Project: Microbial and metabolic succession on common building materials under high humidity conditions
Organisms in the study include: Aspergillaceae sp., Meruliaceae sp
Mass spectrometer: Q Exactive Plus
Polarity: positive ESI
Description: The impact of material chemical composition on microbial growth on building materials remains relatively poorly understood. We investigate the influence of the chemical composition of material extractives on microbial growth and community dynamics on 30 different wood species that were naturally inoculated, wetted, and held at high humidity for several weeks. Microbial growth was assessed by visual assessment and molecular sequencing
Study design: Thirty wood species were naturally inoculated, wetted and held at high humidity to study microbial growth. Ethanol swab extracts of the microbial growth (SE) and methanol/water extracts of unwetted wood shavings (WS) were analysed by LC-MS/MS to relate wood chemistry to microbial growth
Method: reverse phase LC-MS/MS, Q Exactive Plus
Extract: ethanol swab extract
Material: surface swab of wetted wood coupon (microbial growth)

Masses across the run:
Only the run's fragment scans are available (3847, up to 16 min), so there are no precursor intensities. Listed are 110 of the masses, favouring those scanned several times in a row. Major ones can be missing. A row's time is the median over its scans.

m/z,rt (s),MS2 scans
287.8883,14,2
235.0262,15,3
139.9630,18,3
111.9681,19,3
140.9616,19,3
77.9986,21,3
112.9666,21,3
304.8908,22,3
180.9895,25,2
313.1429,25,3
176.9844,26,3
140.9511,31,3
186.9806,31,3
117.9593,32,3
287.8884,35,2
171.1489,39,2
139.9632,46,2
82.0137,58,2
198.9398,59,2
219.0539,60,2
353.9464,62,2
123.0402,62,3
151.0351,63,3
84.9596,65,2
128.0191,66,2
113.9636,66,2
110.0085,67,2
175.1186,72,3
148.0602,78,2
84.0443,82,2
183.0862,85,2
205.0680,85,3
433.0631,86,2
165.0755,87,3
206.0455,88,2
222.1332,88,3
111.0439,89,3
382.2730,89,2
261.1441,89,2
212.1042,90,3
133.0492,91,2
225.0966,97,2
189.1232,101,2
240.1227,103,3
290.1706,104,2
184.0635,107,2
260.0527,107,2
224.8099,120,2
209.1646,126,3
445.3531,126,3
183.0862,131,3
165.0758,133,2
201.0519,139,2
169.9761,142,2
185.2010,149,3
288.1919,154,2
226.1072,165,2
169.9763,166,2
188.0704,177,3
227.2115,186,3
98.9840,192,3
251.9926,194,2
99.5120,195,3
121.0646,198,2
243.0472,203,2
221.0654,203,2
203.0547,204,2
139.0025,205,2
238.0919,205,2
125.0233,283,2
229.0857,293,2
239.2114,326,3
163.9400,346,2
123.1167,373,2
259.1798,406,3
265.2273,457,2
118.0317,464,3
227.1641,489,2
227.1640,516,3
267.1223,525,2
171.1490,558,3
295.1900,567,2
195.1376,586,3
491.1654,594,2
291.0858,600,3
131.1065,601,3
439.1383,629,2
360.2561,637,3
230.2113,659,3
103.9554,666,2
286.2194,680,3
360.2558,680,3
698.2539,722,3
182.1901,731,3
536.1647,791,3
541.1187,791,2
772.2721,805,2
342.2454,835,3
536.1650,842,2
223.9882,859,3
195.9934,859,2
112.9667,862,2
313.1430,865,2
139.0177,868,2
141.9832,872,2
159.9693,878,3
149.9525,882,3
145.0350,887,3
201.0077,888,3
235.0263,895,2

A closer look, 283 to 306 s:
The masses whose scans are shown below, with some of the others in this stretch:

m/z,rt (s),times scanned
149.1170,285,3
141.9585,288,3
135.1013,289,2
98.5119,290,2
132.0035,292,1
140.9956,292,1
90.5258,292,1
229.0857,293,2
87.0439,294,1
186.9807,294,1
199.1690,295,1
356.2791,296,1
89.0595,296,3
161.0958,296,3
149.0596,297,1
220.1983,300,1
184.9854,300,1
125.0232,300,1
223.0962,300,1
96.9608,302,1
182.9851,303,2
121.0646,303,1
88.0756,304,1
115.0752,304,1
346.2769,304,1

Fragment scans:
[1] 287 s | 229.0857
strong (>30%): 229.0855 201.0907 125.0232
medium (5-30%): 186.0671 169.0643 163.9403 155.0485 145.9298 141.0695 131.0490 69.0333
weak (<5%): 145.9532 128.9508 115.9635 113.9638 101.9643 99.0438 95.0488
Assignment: Composition C14H13O3+; not identified further.
Annotated peaks:
69.0333 = C4H5O+
95.0488 = C6H7O+
99.0438 = C5H7O2+
125.0232 = C6H5O3+
131.0490 = C9H7O+ (C5H6O2 lost)
141.0695 = C11H9+ (C3H4O3 lost)
155.0485 = C11H7O+ (C3H6O2 lost)
169.0643 = C12H9O+ (C2H4O2 lost)
186.0671 = C12H10O2+•
201.0907 = C13H13O2+ (CO lost)
229.0855 = C14H13O3+ (precursor)

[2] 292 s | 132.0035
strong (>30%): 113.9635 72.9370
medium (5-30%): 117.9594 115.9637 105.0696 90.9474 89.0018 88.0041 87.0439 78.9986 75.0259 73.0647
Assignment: No annotation.

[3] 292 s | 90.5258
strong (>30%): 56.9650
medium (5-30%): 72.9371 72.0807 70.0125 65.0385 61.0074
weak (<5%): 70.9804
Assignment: Not annotated.

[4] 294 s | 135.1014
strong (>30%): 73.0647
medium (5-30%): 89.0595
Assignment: [M+H]+ of C6H14O3, probably 2-(2-Ethoxyethoxy)ethanol, CCOCCOCCO.
Chance of each structure for C6H14O3 [M+H]+:
2-(2-Ethoxyethoxy)ethanol, CCOCCOCCO (0.80)
none of these (0.20)
Annotated peaks:
73.0647 = C4H9O+ (C2H6O2 lost)
89.0595 = C4H9O2+ (C2H6O lost)

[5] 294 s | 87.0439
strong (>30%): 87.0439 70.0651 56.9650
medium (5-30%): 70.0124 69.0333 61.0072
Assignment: Mass differences fit H2O to 69.0333. Small ions: 69.0333 C4H5O+.

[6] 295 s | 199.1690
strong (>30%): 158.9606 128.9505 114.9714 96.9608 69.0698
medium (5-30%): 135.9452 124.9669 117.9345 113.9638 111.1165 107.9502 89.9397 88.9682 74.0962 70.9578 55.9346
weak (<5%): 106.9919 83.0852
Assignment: Tentative composition C12H23O2+. Much of the strong signal is not assigned to this ion.

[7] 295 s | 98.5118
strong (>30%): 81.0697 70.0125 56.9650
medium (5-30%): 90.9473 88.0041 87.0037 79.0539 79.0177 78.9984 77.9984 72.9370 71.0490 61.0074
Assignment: Unassigned.

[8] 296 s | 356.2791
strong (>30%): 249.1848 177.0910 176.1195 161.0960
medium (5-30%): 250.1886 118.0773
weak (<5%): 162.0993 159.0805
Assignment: Tentatively 1,4-bis(2-tert-butylperoxypropan-2-yl)benzene, CC(C)(C)OOC(C)(C)c1ccc(C(C)(C)OOC(C)(C)C)cc1 (C20H34O4, [M+NH4]+).
Chance of each structure for C20H34O4 [M+NH4]+:
1,4-bis(2-tert-butylperoxypropan-2-yl)benzene, CC(C)(C)OOC(C)(C)c1ccc(C(C)(C)OOC(C)(C)C)cc1 (0.57)
none of these (0.43)
Annotated peaks:
118.0773 = C9H10+•
159.0805 = C11H11O+
161.0960 = C11H13O+
176.1195 = C12H16O+•
177.0910 = C11H13O2+

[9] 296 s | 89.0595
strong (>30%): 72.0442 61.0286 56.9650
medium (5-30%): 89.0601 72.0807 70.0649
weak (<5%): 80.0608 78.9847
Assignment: Mass differences fit C2H4 to 61.0286. Small ions: 61.0286 C2H5O2+.

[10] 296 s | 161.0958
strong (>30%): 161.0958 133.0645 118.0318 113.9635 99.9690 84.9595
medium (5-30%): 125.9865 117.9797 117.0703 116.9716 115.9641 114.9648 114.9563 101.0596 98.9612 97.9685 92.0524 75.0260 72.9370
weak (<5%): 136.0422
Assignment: Tentative composition C11H13O+. This ion alone may not settle the call. Much of the strong signal is not assigned to this ion.

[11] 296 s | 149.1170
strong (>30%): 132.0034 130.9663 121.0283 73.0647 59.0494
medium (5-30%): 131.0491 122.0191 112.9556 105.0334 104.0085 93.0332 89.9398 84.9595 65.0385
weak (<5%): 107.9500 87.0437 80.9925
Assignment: C7H17O3+; most likely C7H16O3 as [M+H]+. No structure assigned.

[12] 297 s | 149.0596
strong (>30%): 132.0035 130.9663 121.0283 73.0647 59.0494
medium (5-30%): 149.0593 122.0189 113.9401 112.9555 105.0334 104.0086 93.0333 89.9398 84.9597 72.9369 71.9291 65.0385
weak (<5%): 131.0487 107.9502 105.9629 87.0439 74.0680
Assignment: Composition C9H9O2+; not identified further.

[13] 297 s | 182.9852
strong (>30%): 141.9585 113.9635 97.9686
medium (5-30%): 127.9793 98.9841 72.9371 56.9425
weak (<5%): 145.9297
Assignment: Likely inorganic or metal-containing ion.

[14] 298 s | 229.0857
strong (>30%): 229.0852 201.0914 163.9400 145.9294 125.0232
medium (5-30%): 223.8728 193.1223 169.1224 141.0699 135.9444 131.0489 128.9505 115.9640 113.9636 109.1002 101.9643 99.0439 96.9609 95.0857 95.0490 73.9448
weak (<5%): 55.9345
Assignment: C14H13O3+; most likely C14H12O3 as [M+H]+. No structure assigned.

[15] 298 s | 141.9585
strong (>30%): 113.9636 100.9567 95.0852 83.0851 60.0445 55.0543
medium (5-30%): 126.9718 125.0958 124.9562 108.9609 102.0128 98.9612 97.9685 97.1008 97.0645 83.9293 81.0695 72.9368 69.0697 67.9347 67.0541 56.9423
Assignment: Probably not a sample metabolite as such: iron adduct ion, FeC3H4NO2+.

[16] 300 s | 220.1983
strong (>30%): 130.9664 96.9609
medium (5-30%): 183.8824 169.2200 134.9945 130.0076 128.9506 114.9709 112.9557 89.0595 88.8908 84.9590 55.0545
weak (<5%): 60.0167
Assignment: Unassigned.

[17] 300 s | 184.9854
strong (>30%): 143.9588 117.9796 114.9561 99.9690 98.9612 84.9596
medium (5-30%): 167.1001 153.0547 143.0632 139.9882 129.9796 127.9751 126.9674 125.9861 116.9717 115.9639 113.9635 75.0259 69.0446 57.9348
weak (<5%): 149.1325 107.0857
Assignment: Likely inorganic or metal-containing ion.

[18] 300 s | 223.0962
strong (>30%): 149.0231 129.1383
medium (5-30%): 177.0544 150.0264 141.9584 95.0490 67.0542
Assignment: [M+H]+ of C12H14O4, probably Diethyl phthalate, CCOC(=O)c1ccccc1C(=O)OCC. Likely class: Benzene and substituted derivatives.
Chance of each structure for C12H14O4 [M+H]+:
Diethyl phthalate, CCOC(=O)c1ccccc1C(=O)OCC (0.78)
none of these (0.22)
Annotated peaks:
67.0542 = C5H7+
95.0490 = C6H7O+
149.0231 = C8H5O3+ (C4H10O lost)
177.0544 = C10H9O3+ (C2H6O lost)

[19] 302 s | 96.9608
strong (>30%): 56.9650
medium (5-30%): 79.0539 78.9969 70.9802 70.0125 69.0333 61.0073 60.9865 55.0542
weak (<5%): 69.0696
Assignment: No annotation.

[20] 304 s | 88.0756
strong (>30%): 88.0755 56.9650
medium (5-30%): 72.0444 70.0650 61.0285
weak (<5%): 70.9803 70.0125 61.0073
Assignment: C4H10NO+; most likely C4H9NO as [M+H]+. No structure assigned.

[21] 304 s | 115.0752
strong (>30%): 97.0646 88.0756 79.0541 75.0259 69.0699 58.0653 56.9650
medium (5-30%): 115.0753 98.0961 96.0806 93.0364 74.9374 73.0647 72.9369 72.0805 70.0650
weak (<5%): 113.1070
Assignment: Mass differences fit H2O to 97.0646, 2 H2O to 79.0541, C2H2O to 73.0647, CH2O2 to 69.0699. Small ions: 97.0646 C6H9O+, 73.0647 C4H9O+, 70.0650 C4H8N+, 69.0699 C5H9+, 58.0653 C3H8N+. Often a marker: 70.0650 (proline immonium); isomers are possible.

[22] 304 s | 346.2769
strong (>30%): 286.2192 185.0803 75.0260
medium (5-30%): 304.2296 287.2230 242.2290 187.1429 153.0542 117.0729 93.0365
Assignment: Mass differences fit C3H6 to 304.2296.

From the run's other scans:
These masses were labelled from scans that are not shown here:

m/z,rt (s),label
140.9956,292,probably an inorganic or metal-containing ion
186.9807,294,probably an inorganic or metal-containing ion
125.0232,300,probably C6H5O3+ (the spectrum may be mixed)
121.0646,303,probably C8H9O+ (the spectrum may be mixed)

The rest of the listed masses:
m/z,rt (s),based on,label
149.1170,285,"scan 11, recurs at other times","probably C7H16O3 [M+H]+ (perhaps background, or a peak's tail)"
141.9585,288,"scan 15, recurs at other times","probably an iron adduct ion (perhaps background, or a peak's tail)"
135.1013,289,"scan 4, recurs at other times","likely 2-(2-Ethoxyethoxy)ethanol, C6H14O3 [M+H]+, usually a lab contaminant (perhaps background, or a peak's tail)"
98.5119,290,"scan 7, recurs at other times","unlabelled (perhaps background, or a peak's tail)"
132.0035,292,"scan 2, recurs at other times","unlabelled (perhaps background, or a peak's tail)"
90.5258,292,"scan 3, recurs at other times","unlabelled (perhaps background, or a peak's tail)"
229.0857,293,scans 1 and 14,probably C14H12O3 [M+H]+
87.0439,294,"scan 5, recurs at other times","unlabelled (perhaps background, or a peak's tail)"
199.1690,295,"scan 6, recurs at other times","tentatively C12H23O2+ (the spectrum may be mixed) (perhaps background, or a peak's tail)"
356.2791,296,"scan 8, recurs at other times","tentatively 1,4-bis(2-tert-butylperoxypropan-2-yl)benzene, C20H34O4 [M+NH4]+, usually a lab contaminant (perhaps background, or a peak's tail)"
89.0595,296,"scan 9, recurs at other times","unlabelled (perhaps background, or a peak's tail)"
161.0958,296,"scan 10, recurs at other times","tentatively C11H13O+ (the spectrum may be mixed) (perhaps background, or a peak's tail)"
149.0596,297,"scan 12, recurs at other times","probably C9H9O2+ (perhaps background, or a peak's tail)"
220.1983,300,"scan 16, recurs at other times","unlabelled (perhaps background, or a peak's tail)"
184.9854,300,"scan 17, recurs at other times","probably an inorganic or metal-containing ion (perhaps background, or a peak's tail)"
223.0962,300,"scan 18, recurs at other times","likely Diethyl phthalate, C12H14O4 [M+H]+, usually a lab contaminant (perhaps background, or a peak's tail)"
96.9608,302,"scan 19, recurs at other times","unlabelled (perhaps background, or a peak's tail)"
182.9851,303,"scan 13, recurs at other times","probably an inorganic or metal-containing ion (perhaps background, or a peak's tail)"
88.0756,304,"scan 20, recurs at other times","probably C4H9NO [M+H]+ (perhaps background, or a peak's tail)"
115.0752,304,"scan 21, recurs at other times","unlabelled (perhaps background, or a peak's tail)"
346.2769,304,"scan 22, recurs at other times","unlabelled (perhaps background, or a peak's tail)"